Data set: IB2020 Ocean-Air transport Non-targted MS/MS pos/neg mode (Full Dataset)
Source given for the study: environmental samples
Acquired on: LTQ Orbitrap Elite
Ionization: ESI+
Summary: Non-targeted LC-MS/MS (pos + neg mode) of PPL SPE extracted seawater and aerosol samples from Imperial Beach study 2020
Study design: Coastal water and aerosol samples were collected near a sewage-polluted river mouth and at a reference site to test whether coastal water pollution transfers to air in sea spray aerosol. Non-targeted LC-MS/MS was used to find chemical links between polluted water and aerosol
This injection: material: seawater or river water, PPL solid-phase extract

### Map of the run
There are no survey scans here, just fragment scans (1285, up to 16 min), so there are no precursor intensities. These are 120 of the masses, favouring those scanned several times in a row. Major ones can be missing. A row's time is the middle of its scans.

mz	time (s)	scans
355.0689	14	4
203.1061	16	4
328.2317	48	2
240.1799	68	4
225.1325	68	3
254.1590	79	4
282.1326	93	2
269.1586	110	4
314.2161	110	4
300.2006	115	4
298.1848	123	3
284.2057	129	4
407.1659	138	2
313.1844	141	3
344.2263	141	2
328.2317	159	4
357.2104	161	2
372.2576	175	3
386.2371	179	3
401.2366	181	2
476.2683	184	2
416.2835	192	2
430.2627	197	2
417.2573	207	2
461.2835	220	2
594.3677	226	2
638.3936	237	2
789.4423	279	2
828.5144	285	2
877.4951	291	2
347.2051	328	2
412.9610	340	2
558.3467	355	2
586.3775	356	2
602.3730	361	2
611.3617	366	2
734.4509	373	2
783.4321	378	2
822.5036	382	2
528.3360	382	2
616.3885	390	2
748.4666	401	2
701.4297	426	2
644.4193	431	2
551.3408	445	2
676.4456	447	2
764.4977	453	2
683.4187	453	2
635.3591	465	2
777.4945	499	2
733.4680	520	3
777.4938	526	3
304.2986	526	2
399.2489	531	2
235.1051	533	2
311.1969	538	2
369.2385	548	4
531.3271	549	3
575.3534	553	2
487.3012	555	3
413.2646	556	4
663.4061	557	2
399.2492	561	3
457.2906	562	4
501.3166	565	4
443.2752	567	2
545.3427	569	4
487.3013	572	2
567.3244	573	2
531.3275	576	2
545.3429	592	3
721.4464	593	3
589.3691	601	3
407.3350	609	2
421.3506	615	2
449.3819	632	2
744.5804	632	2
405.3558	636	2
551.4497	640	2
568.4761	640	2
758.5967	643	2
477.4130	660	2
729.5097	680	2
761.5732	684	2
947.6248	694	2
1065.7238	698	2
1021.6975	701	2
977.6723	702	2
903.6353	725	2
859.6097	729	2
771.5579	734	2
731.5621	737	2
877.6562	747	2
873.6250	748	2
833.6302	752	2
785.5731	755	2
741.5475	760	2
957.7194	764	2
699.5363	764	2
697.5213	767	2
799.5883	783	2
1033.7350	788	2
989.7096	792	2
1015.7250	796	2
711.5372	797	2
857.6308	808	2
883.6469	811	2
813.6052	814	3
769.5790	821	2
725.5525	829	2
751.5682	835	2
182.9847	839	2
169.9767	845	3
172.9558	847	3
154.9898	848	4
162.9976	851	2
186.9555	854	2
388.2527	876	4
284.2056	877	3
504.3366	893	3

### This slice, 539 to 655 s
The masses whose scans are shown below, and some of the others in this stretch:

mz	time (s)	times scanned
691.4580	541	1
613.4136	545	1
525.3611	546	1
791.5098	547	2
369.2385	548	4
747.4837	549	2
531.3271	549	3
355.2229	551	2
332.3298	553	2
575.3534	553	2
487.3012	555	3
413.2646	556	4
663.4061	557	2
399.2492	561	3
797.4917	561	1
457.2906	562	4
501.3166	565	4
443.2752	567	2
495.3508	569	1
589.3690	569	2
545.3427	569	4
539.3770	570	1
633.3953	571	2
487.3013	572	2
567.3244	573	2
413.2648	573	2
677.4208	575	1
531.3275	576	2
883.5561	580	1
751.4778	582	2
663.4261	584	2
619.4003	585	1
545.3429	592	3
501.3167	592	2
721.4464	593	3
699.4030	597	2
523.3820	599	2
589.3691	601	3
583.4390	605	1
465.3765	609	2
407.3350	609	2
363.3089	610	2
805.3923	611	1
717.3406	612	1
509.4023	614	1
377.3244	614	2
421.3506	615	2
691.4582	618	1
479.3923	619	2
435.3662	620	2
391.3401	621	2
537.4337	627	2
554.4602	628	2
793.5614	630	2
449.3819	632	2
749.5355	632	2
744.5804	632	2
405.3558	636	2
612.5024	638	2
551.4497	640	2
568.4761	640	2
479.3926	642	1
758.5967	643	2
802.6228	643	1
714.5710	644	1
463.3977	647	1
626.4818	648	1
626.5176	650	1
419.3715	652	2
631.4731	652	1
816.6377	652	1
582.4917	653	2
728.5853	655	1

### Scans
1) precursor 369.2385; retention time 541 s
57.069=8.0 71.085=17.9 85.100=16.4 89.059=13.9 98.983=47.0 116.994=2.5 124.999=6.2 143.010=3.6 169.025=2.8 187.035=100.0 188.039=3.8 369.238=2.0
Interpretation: Likely formula C17H37O6P ([M+H]+, ion C17H38O6P+). (p = 0.93). Likely class: Organic phosphoric acids and derivatives.
Peaks:
- 369.238 = C17H38O6P+ precursor
- 187.035 = C4H12O6P+ (loss of C13H26)
- 124.999 = C2H6O4P+
- 98.983 = H4O4P+
- 89.059 = C4H9O2+
- 85.100 = C6H13+
- 71.085 = C5H11+
- 57.069 = C4H9+
Ranked candidates for C17H37O6P [M+H]+:
- 2-(2-tridecoxyethoxy)ethyl dihydrogen phosphate, CCCCCCCCCCCCCOCCOCCOP(=O)(O)O (23%)
- 2-[2-(11-methyldodecoxy)ethoxy]ethyl dihydrogen phosphate, CC(C)CCCCCCCCCCOCCOCCOP(=O)(O)O (13%)
- other (64%)

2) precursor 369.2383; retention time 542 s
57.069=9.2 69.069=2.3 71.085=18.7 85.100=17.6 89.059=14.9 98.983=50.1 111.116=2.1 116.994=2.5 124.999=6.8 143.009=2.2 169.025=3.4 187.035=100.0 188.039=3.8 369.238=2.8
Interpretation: Likely formula C17H37O6P ([M+H]+, ion C17H38O6P+). (p = 0.93). Likely class: Organic phosphoric acids and derivatives.
Peaks:
- 369.238 = C17H38O6P+ precursor
- 187.035 = C4H12O6P+ (loss of C13H26)
- 124.999 = C2H6O4P+
- 98.983 = H4O4P+
- 89.059 = C4H9O2+
- 85.100 = C6H13+
- 71.085 = C5H11+
- 57.069 = C4H9+
Ranked candidates for C17H37O6P [M+H]+:
- 2-(2-tridecoxyethoxy)ethyl dihydrogen phosphate, CCCCCCCCCCCCCOCCOCCOP(=O)(O)O (23%)
- 2-[2-(11-methyldodecoxy)ethoxy]ethyl dihydrogen phosphate, CC(C)CCCCCCCCCCOCCOCCOP(=O)(O)O (13%)
- other (64%)

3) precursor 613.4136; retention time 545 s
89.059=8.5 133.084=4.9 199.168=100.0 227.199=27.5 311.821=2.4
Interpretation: Tentatively CCCCCCCCCC(=O)OCCOCCOCCOCCOCCOCCOCCOCCOCCOCCO (C30H60O12, [M+H]+). (p = 0.66). Likely class: Fatty Acyls.
Peaks:
- 227.199 = C14H27O2+
- 199.168 = C12H23O2+
- 89.059 = C4H9O2+
Ranked candidates for C30H60O12 [M+H]+:
- CCCCCCCCCC(=O)OCCOCCOCCOCCOCCOCCOCCOCCOCCOCCO (66%)
- other (34%)

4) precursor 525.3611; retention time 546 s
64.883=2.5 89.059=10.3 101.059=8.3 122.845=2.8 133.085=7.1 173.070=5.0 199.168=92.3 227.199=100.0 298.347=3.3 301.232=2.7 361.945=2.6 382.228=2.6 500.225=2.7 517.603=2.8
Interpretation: Likely formula C26H52O10 ([M+H]+, ion C26H53O10+). (p = 0.71).
Peaks:
- 227.199 = C14H27O2+
- 199.168 = C12H23O2+
- 101.059 = C5H9O2+
- 89.059 = C4H9O2+
Ranked candidates for C26H52O10 [M+H]+:
- CCCCCCCCCC(=O)OCCOCCOCCOCCOCCOCCOCCOCCO (48%)
- other (52%)

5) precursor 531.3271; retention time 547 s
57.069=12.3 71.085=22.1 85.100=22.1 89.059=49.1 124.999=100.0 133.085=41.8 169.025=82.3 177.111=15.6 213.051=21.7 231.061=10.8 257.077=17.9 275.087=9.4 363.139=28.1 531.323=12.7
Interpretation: Likely formula C24H51O10P ([M+H]+, ion C24H52O10P+). (p = 0.97). Likely class: Organic phosphoric acids and derivatives.
Peaks:
- 531.323 = C24H52O10P+ precursor
- 363.139 = C12H28O10P+ (loss of C12H24)
- 275.087 = C8H20O8P+
- 257.077 = C8H18O7P+
- 231.061 = C6H16O7P+
- 213.051 = C6H14O6P+
- 177.111 = C8H17O4+
- 169.025 = C4H10O5P+
- 124.999 = C2H6O4P+
- 89.059 = C4H9O2+
- 85.100 = C6H13+
- 71.085 = C5H11+
- 57.069 = C4H9+
Ranked candidates for C24H51O10P [M+H]+:
- CCCCCCCCCCCCOCCOCCOCCOCCOCCOCCOP(=O)(O)O (in silico) (21%)
- other (79%)

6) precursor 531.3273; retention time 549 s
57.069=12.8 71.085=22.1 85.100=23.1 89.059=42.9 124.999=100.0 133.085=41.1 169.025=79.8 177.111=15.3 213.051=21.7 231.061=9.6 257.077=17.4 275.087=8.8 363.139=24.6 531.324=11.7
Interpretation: Likely formula C24H51O10P ([M+H]+, ion C24H52O10P+). (p = 0.97). Likely class: Organic phosphoric acids and derivatives.
Peaks:
- 531.324 = C24H52O10P+ precursor
- 363.139 = C12H28O10P+ (loss of C12H24)
- 275.087 = C8H20O8P+
- 257.077 = C8H18O7P+
- 231.061 = C6H16O7P+
- 213.051 = C6H14O6P+
- 177.111 = C8H17O4+
- 169.025 = C4H10O5P+
- 124.999 = C2H6O4P+
- 89.059 = C4H9O2+
- 85.100 = C6H13+
- 71.085 = C5H11+
- 57.069 = C4H9+
Ranked candidates for C24H51O10P [M+H]+:
- CCCCCCCCCCCCOCCOCCOCCOCCOCCOCCOP(=O)(O)O (in silico) (21%)
- other (79%)

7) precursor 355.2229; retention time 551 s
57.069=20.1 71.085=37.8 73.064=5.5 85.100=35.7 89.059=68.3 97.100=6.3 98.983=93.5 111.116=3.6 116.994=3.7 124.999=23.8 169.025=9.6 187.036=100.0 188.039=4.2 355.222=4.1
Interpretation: Likely formula C16H35O6P ([M+H]+, ion C16H36O6P+). (p = 0.99). Likely class: Organic phosphoric acids and derivatives.
Peaks:
- 355.222 = C16H36O6P+ precursor
- 187.036 = C4H12O6P+ (loss of C12H24)
- 169.025 = C4H10O5P+ (loss of C12H26O)
- 124.999 = C2H6O4P+
- 98.983 = H4O4P+
- 97.100 = C7H13+
- 89.059 = C4H9O2+
- 85.100 = C6H13+
- 73.064 = C4H9O+
- 71.085 = C5H11+
- 57.069 = C4H9+
Ranked candidates for C16H35O6P [M+H]+:
- 2-(2-dodecoxyethoxy)ethyl dihydrogen phosphate, CCCCCCCCCCCCOCCOCCOP(=O)(O)O (46%)
- other (54%)

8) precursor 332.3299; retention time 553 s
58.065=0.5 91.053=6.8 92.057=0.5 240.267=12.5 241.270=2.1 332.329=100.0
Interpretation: Benzyl-dimethyl-tetradecylammonium, CCCCCCCCCCCCCC[N+](C)(C)Cc1ccccc1 or a close isomer (C23H42N, [M]+). (p = 0.96). Likely class: Benzene and substituted derivatives.
Peaks:
- 332.329 = C23H42N+ precursor
- 240.267 = C16H34N+ (loss of C7H8)
- 91.053 = C7H7+
- 58.065 = C3H8N+

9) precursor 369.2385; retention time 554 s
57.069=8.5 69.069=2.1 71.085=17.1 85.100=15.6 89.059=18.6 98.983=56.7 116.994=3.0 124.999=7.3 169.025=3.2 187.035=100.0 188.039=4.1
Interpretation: Likely formula C17H37O6P ([M+H]+, ion C17H38O6P+). (p = 0.93). Likely class: Organic phosphoric acids and derivatives.
Peaks:
- 187.035 = C4H12O6P+ (loss of C13H26)
- 124.999 = C2H6O4P+
- 98.983 = H4O4P+
- 89.059 = C4H9O2+
- 85.100 = C6H13+
- 71.085 = C5H11+
- 57.069 = C4H9+
Ranked candidates for C17H37O6P [M+H]+:
- 2-(2-tridecoxyethoxy)ethyl dihydrogen phosphate, CCCCCCCCCCCCCOCCOCCOP(=O)(O)O (23%)
- 2-[2-(11-methyldodecoxy)ethoxy]ethyl dihydrogen phosphate, CC(C)CCCCCCCCCCOCCOCCOP(=O)(O)O (13%)
- other (64%)

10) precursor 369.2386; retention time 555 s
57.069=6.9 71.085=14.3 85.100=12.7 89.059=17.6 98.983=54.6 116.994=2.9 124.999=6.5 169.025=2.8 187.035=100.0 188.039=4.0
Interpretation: Likely formula C17H37O6P ([M+H]+, ion C17H38O6P+). (p = 0.93). Likely class: Organic phosphoric acids and derivatives.
Peaks:
- 187.035 = C4H12O6P+ (loss of C13H26)
- 124.999 = C2H6O4P+
- 98.983 = H4O4P+
- 89.059 = C4H9O2+
- 85.100 = C6H13+
- 71.085 = C5H11+
- 57.069 = C4H9+
Ranked candidates for C17H37O6P [M+H]+:
- 2-(2-tridecoxyethoxy)ethyl dihydrogen phosphate, CCCCCCCCCCCCCOCCOCCOP(=O)(O)O (23%)
- 2-[2-(11-methyldodecoxy)ethoxy]ethyl dihydrogen phosphate, CC(C)CCCCCCCCCCOCCOCCOP(=O)(O)O (13%)
- other (64%)

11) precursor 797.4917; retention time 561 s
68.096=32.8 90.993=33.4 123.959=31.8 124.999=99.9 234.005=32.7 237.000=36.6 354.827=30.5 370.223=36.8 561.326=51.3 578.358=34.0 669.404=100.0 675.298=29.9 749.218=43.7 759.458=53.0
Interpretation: Tentative composition C36H79O14P2+. Another ion of the same compound would help confirm this.

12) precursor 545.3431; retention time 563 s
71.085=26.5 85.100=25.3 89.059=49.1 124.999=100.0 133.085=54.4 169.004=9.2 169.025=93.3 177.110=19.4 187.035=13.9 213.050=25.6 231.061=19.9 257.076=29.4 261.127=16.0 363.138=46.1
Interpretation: Likely formula C25H53O10P ([M+H]+, ion C25H54O10P+). (p = 0.94). Likely class: Organic phosphoric acids and derivatives.
Peaks:
- 363.138 = C12H28O10P+ (loss of C13H26)
- 257.076 = C8H18O7P+
- 231.061 = C6H16O7P+
- 213.050 = C6H14O6P+
- 187.035 = C4H12O6P+
- 177.110 = C8H17O4+
- 169.025 = C4H10O5P+
- 169.004 = C7H6O3P+
- 124.999 = C2H6O4P+
- 89.059 = C4H9O2+
- 85.100 = C6H13+
- 71.085 = C5H11+
Ranked candidates for C25H53O10P [M+H]+:
- CCCCCCCCCCCCCOCCOCCOCCOCCOCCOCCOP(=O)(O)O (18%)
- CC(C)CCCCCCCCCCOCCOCCOCCOCCOCCOCCOP(=O)(O)O (8%)
- other (74%)

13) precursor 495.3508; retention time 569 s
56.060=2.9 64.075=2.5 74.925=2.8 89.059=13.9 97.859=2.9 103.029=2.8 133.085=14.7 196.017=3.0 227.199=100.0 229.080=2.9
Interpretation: Tentative composition C25H51O9+. (p = 0.81).
Peaks:
- 227.199 = C14H27O2+
- 89.059 = C4H9O2+

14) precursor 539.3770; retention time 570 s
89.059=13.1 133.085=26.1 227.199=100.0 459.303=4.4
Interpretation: Likely formula C27H54O10 ([M+H]+, ion C27H55O10+). (p = 0.76). Likely class: Glycerolipids.
Peaks:
- 227.199 = C14H27O2+
- 89.059 = C4H9O2+

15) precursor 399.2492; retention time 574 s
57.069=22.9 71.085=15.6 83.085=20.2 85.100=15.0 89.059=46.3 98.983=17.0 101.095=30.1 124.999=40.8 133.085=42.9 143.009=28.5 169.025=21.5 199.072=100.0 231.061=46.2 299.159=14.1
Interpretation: Likely formula C18H39O7P ([M+H]+, ion C18H40O7P+). (p = 0.94). Likely class: Organic phosphoric acids and derivatives.
Peaks:
- 299.159 = C12H28O6P+ (loss of C6H12O)
- 231.061 = C6H16O7P+ (loss of C12H24)
- 199.072 = C6H16O5P+
- 169.025 = C4H10O5P+
- 143.009 = C2H8O5P+
- 124.999 = C2H6O4P+
- 101.095 = C6H13O+
- 98.983 = H4O4P+
- 89.059 = C4H9O2+
- 85.100 = C6H13+
- 83.085 = C6H11+
- 71.085 = C5H11+
- 57.069 = C4H9+
Ranked candidates for C18H39O7P [M+H]+:
- 2-[2-(2-dodecoxyethoxy)ethoxy]ethyl dihydrogen phosphate, CCCCCCCCCCCCOCCOCCOCCOP(=O)(O)O (39%)
- other (61%)

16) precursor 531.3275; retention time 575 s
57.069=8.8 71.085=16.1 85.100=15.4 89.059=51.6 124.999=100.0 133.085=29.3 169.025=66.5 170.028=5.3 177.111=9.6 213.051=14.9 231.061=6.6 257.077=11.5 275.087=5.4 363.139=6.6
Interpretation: Likely formula C24H51O10P ([M+H]+, ion C24H52O10P+). (p = 0.97). Likely class: Organic phosphoric acids and derivatives.
Peaks:
- 363.139 = C12H28O10P+ (loss of C12H24)
- 275.087 = C8H20O8P+
- 257.077 = C8H18O7P+
- 231.061 = C6H16O7P+
- 213.051 = C6H14O6P+
- 177.111 = C8H17O4+
- 169.025 = C4H10O5P+
- 124.999 = C2H6O4P+
- 89.059 = C4H9O2+
- 85.100 = C6H13+
- 71.085 = C5H11+
- 57.069 = C4H9+
Ranked candidates for C24H51O10P [M+H]+:
- CCCCCCCCCCCCOCCOCCOCCOCCOCCOCCOP(=O)(O)O (in silico) (21%)
- other (79%)

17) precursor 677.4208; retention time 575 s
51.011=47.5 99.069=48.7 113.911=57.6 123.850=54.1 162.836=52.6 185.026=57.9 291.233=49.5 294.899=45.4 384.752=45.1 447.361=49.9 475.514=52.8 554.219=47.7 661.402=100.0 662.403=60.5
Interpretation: Ion formula C31H66O13P+; adduct and structure open. This scan alone may not settle the call.

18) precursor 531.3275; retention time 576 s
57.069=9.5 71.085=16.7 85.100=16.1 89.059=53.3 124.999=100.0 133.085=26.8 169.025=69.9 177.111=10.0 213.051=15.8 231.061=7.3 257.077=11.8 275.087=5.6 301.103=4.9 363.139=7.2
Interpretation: Likely formula C24H51O10P ([M+H]+, ion C24H52O10P+). (p = 0.97).
Peaks:
- 363.139 = C12H28O10P+ (loss of C12H24)
- 301.103 = C10H22O8P+
- 275.087 = C8H20O8P+
- 257.077 = C8H18O7P+
- 231.061 = C6H16O7P+
- 213.051 = C6H14O6P+
- 177.111 = C8H17O4+
- 169.025 = C4H10O5P+
- 124.999 = C2H6O4P+
- 89.059 = C4H9O2+
- 85.100 = C6H13+
- 71.085 = C5H11+
- 57.069 = C4H9+
Ranked candidates for C24H51O10P [M+H]+:
- CCCCCCCCCCCCOCCOCCOCCOCCOCCOCCOP(=O)(O)O (in silico) (21%)
- other (79%)

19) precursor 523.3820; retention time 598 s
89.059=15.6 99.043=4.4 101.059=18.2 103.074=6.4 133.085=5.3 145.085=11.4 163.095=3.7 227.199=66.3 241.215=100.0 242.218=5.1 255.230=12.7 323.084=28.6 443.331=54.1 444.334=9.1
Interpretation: Likely formula C27H54O9 ([M+H]+, ion C27H55O9+). (p = 0.91).
Peaks:
- 255.230 = C16H31O2+
- 241.215 = C15H29O2+
- 227.199 = C14H27O2+
- 145.085 = C7H13O3+
- 103.074 = C5H11O2+
- 101.059 = C5H9O2+
- 99.043 = C5H7O2+
- 89.059 = C4H9O2+
Ranked candidates for C27H54O9 [M+H]+:
- CCCCCCCCCCCC(=O)OCCOCCOCCOCCOCCOCCOCCOC (27%)
- other (73%)

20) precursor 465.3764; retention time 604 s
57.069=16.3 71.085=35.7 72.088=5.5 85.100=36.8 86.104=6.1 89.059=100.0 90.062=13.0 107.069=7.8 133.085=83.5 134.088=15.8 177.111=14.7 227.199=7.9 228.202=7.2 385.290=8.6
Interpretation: Likely formula C25H52O7 ([M+H]+, ion C25H53O7+). (p = 0.95). Likely class: Organooxygen compounds.
Peaks:
- 227.199 = C14H27O2+
- 107.069 = C4H11O3+
- 85.100 = C6H13+
- 71.085 = C5H11+
- 57.069 = C4H9+

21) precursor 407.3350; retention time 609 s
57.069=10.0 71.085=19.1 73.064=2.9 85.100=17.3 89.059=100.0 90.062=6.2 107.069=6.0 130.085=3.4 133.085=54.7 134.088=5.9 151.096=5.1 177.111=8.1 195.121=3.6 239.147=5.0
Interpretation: Putatively Laureth-5 (C22H46O6, [M+H]+): CCCCCCCCCCCCOCCOCCOCCOCCOCCO Branching and double-bond position are not determined by this spectrum.
Peaks:
- 239.147 = C10H23O6+ (loss of C12H24)
- 195.121 = C8H19O5+
- 151.096 = C6H15O4+
- 85.100 = C6H13+
- 73.064 = C4H9O+
- 71.085 = C5H11+
- 57.069 = C4H9+

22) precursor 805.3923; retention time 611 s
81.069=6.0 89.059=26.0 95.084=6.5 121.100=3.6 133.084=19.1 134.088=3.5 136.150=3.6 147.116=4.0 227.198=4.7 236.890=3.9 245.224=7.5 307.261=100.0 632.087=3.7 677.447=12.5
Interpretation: By mass alone: 95.084 C7H11+, 89.059 C4H9O2+, 81.069 C6H9+. Often a marker: 89.059 (polyethylene glycol unit); isomers are possible.

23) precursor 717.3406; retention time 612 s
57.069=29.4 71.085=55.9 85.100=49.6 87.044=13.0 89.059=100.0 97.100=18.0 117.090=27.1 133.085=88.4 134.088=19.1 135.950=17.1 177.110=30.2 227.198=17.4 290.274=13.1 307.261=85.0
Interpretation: By mass alone: 117.090 C6H13O2+, 97.100 C7H13+, 89.059 C4H9O2+, 87.044 C4H7O2+, 85.100 C6H13+, 71.085 C5H11+, 57.069 C4H9+. Often a marker: 89.059 (polyethylene glycol unit); isomers are possible.

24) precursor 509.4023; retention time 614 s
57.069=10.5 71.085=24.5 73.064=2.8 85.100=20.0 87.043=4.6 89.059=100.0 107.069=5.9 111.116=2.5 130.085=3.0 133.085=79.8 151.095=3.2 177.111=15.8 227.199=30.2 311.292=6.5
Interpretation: Likely formula C27H56O8 ([M+H]+, ion C27H57O8+). (p = 0.97). Likely class: Organooxygen compounds.
Peaks:
- 227.199 = C14H27O2+
- 107.069 = C4H11O3+
- 87.043 = C4H7O2+
- 85.100 = C6H13+
- 71.085 = C5H11+
- 57.069 = C4H9+

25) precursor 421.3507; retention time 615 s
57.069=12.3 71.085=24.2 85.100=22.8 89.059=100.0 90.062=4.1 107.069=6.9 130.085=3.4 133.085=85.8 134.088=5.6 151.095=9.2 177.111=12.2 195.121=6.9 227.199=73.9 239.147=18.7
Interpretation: Likely formula C23H48O6 ([M+H]+, ion C23H49O6+). (p = 0.95). Likely class: Organooxygen compounds.
Peaks:
- 239.147 = C10H23O6+ (loss of C13H26)
- 227.199 = C14H27O2+
- 195.121 = C8H19O5+
- 151.095 = C6H15O4+
- 107.069 = C4H11O3+
- 85.100 = C6H13+
- 71.085 = C5H11+
- 57.069 = C4H9+
Ranked candidates for C23H48O6 [M+H]+:
- 2-[2-[2-[2-(2-tridecoxyethoxy)ethoxy]ethoxy]ethoxy]ethanol, CCCCCCCCCCCCCOCCOCCOCCOCCOCCO (48%)
- other (52%)

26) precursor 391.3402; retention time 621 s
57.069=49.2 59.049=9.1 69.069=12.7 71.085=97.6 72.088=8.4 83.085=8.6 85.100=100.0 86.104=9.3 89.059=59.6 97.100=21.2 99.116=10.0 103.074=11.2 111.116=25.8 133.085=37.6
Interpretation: Likely formula C22H46O5 ([M+H]+, ion C22H47O5+). (p = 0.97). Likely class: Organooxygen compounds.
Peaks:
- 111.116 = C8H15+
- 103.074 = C5H11O2+
- 99.116 = C7H15+
- 97.100 = C7H13+
- 85.100 = C6H13+
- 83.085 = C6H11+
- 71.085 = C5H11+
- 69.069 = C5H9+
- 59.049 = C3H7O+
- 57.069 = C4H9+
Ranked candidates for C22H46O5 [M+H]+:
- 2-[2-[2-(2-tetradecoxyethoxy)ethoxy]ethoxy]ethanol, CCCCCCCCCCCCCCOCCOCCOCCOCCO (16%)
- CCCCCCCCCCCCCOCC(C)OCCOCCOCCO (in silico) (3%)
- other (81%)

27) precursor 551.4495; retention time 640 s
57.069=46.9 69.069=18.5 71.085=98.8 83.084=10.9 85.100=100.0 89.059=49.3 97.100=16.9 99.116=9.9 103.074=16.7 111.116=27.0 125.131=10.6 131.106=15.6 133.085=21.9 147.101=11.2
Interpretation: Ion formula C30H63O8+; adduct and structure open. (p = 0.97). Likely class: Organooxygen compounds.
Peaks:
- 147.101 = C7H15O3+
- 131.106 = C7H15O2+
- 125.131 = C9H17+
- 111.116 = C8H15+
- 103.074 = C5H11O2+
- 99.116 = C7H15+
- 97.100 = C7H13+
- 85.100 = C6H13+
- 83.084 = C6H11+
- 71.085 = C5H11+
- 69.069 = C5H9+
- 57.069 = C4H9+

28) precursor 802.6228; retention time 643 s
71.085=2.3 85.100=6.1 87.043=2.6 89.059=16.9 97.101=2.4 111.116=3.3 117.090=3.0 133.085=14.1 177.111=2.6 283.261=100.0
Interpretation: Likely formula C41H84O13 ([M+NH4]+, ion C41H88NO13+). (p = 0.91). Likely class: Organooxygen compounds.
Peaks:
- 283.261 = C18H35O2+
- 89.059 = C4H9O2+
- 85.100 = C6H13+

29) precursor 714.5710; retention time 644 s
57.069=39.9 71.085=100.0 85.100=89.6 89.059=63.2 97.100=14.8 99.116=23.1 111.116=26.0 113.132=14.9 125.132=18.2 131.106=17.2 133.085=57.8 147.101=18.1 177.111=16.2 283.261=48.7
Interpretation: Likely formula C37H76O11 ([M+NH4]+, ion C37H80NO11+). (p = 0.96). Likely class: Organooxygen compounds.
Peaks:
- 283.261 = C18H35O2+
- 147.101 = C7H15O3+
- 131.106 = C7H15O2+
- 125.132 = C9H17+
- 113.132 = C8H17+
- 111.116 = C8H15+
- 99.116 = C7H15+
- 97.100 = C7H13+
- 85.100 = C6H13+
- 71.085 = C5H11+
- 57.069 = C4H9+

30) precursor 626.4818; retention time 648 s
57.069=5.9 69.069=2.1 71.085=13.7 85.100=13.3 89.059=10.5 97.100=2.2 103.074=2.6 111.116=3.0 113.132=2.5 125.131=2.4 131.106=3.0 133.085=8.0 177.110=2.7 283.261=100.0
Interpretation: Likely formula C32H64O10 ([M+NH4]+, ion C32H68NO10+). (p = 0.99).
Peaks:
- 283.261 = C18H35O2+
- 89.059 = C4H9O2+
- 85.100 = C6H13+
- 71.085 = C5H11+
- 57.069 = C4H9+
Ranked candidates for C32H64O10 [M+NH4]+:
- CCCCCCCCCCCCCCCC(=O)OCCOCCOCCOCCOCCOCCOCCOCCO (50%)
- other (50%)

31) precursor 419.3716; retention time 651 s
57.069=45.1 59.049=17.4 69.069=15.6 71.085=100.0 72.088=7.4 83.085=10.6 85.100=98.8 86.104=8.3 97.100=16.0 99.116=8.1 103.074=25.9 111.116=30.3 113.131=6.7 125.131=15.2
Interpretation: Likely formula C24H50O5 ([M+H]+, ion C24H51O5+). (p = 0.93).
Peaks:
- 125.131 = C9H17+
- 113.131 = C8H17+
- 111.116 = C8H15+
- 103.074 = C5H11O2+
- 99.116 = C7H15+
- 97.100 = C7H13+
- 85.100 = C6H13+
- 83.085 = C6H11+
- 71.085 = C5H11+
- 69.069 = C5H9+
- 59.049 = C3H7O+
- 57.069 = C4H9+
Ranked candidates for C24H50O5 [M+H]+:
- CCCCCCCCCCCCOCC(C)OCC(C)OCC(C)OCC(C)O (9%)
- CCCCCCCCCCCCCOCC(C)OCC(C)OCC(C)OCCO (in silico) (3%)
- other (88%)

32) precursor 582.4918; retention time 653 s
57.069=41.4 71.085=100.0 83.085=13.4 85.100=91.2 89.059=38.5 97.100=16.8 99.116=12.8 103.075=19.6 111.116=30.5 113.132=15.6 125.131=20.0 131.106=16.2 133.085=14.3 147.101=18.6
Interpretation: Likely formula C31H64O8 ([M+NH4]+, ion C31H68NO8+). (p = 0.97). Likely class: Organooxygen compounds.
Peaks:
- 147.101 = C7H15O3+
- 131.106 = C7H15O2+
- 125.131 = C9H17+
- 113.132 = C8H17+
- 111.116 = C8H15+
- 103.075 = C5H11O2+
- 99.116 = C7H15+
- 97.100 = C7H13+
- 85.100 = C6H13+
- 83.085 = C6H11+
- 71.085 = C5H11+
- 57.069 = C4H9+
Ranked candidates for C31H64O8 [M+NH4]+:
- CCCCCCCCCCCCCOCC(C)OCC(C)OCC(C)OCC(C)OCCOCCOCCO (11%)
- CCCCCCCCCCCCCOCCOCC(C)OCC(C)OCC(C)OCC(C)OCCOCCO (in silico) (9%)
- other (80%)

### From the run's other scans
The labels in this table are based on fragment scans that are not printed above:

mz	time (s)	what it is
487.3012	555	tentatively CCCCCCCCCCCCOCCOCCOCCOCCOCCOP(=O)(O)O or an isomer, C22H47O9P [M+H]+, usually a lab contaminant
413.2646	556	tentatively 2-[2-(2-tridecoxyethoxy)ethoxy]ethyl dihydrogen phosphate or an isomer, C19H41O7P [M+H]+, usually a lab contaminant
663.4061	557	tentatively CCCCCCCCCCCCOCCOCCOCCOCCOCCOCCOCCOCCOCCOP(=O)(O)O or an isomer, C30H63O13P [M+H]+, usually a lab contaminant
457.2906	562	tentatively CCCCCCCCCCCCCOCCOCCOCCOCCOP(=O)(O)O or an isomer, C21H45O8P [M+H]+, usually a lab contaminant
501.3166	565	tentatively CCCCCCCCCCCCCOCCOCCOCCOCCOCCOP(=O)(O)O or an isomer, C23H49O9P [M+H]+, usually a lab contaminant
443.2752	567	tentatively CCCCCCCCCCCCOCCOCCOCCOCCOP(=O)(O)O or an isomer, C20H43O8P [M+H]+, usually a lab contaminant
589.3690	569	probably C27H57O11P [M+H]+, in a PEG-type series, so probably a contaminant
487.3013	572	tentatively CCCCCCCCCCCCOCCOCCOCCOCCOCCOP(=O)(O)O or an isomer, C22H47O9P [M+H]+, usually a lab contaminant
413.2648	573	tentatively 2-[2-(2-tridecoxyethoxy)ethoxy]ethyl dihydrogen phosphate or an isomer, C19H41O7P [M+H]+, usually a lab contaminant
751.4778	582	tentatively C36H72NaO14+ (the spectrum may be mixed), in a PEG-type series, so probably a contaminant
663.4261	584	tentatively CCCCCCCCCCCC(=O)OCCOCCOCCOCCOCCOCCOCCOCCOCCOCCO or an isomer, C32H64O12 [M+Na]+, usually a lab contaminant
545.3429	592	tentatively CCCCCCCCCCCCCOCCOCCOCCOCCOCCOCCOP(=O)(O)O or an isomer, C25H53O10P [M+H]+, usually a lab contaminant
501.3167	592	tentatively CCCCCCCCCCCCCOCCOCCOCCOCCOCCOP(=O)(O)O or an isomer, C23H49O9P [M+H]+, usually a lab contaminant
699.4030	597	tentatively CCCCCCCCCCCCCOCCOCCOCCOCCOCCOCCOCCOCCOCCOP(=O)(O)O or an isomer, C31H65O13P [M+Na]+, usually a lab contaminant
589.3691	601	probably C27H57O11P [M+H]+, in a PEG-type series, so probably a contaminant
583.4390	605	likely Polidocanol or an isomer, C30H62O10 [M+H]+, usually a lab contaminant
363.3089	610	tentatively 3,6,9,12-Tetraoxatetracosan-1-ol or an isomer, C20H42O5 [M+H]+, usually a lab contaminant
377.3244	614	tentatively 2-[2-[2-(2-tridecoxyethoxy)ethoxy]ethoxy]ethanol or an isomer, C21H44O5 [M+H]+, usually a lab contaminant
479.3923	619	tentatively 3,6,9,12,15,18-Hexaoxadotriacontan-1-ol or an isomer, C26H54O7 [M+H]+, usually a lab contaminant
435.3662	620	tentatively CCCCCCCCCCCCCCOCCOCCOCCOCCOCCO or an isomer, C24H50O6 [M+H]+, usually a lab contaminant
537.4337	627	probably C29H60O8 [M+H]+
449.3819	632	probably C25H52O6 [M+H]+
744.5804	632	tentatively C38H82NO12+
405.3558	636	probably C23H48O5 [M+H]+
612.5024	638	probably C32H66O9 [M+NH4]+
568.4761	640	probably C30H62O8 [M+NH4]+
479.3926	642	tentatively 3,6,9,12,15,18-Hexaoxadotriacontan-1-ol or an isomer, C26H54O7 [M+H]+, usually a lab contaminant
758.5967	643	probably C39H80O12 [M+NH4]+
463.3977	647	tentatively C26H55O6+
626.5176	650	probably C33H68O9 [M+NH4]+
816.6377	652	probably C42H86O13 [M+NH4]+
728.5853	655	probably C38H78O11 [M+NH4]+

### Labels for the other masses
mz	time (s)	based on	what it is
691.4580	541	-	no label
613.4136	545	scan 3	tentatively CCCCCCCCCC(=O)OCCOCCOCCOCCOCCOCCOCCOCCOCCOCCO, C30H60O12 [M+H]+, usually a lab contaminant
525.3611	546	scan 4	probably C26H52O10 [M+H]+
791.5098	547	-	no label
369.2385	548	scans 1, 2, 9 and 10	probably C17H37O6P [M+H]+, in a PEG-type series, so probably a contaminant
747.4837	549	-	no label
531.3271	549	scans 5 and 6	probably C24H51O10P [M+H]+, in a PEG-type series, so probably a contaminant
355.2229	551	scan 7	probably C16H35O6P [M+H]+, in a PEG-type series, so probably a contaminant
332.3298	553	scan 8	Benzyl-dimethyl-tetradecylammonium or an isomer, C23H42N [M]+, usually a lab contaminant
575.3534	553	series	probably an ethoxylated polymer, in a series 44.026 Da apart in neutral mass
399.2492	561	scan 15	probably C18H39O7P [M+H]+, in a PEG-type series, so probably a contaminant
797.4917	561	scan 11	tentatively C36H79O14P2+
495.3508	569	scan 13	tentatively C25H51O9+
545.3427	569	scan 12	probably C25H53O10P [M+H]+, in a PEG-type series, so probably a contaminant
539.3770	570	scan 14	probably C27H54O10 [M+H]+
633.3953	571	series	probably an ethoxylated polymer, in a series 44.026 Da apart in neutral mass
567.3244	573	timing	probably [M+Na]+ of the molecule that gives 545.3427 (C25H53O10P), in a PEG-type series, so probably a contaminant
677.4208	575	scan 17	probably C31H66O13P+, in a PEG-type series, so probably a contaminant
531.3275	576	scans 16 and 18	probably C24H51O10P [M+H]+, in a PEG-type series, so probably a contaminant
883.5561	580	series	probably an ethoxylated polymer, in a series 44.026 Da apart in neutral mass
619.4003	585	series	probably an ethoxylated polymer, in a series 44.026 Da apart in neutral mass
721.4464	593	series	probably an ethoxylated polymer, in a series 44.026 Da apart in neutral mass
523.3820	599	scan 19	probably C27H54O9 [M+H]+
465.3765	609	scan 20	probably C25H52O7 [M+H]+
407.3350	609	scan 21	putatively Laureth-5 or an isomer, C22H46O6 [M+H]+, usually a lab contaminant
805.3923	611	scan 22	no label
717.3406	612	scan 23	no label
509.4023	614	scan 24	probably C27H56O8 [M+H]+
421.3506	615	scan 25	probably C23H48O6 [M+H]+
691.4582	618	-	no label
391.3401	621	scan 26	probably C22H46O5 [M+H]+
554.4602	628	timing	probably [M+NH4]+ of the molecule that gives 537.4337 (C29H60O8)
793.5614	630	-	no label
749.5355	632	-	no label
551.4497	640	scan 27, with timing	probably [M+H]+ of the molecule that gives 568.4761 (C30H62O8)
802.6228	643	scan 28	probably C41H84O13 [M+NH4]+
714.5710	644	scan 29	probably C37H76O11 [M+NH4]+
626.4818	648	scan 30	probably C32H64O10 [M+NH4]+
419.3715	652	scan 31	probably C24H50O5 [M+H]+
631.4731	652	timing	probably [M+Na]+ of the molecule that gives 626.5176 (C33H68O9)
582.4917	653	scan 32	probably C31H64O8 [M+NH4]+

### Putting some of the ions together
- At 569 s, 2 masses probably come from one molecule, C25H53O10P, in a PEG-type series, so probably a contaminant: 545.3427 [M+H]+ and 567.3244 [M+Na]+.
- At 627 s, 2 masses probably come from one molecule, C29H60O8: 537.4337 [M+H]+ and 554.4602 [M+NH4]+.
- At 640 s, 2 masses probably come from one molecule, C30H62O8: 568.4761 [M+NH4]+ and 551.4497 [M+H]+.
- At 650 s, 2 masses probably come from one molecule, C33H68O9: 626.5176 [M+NH4]+ and 631.4731 [M+Na]+.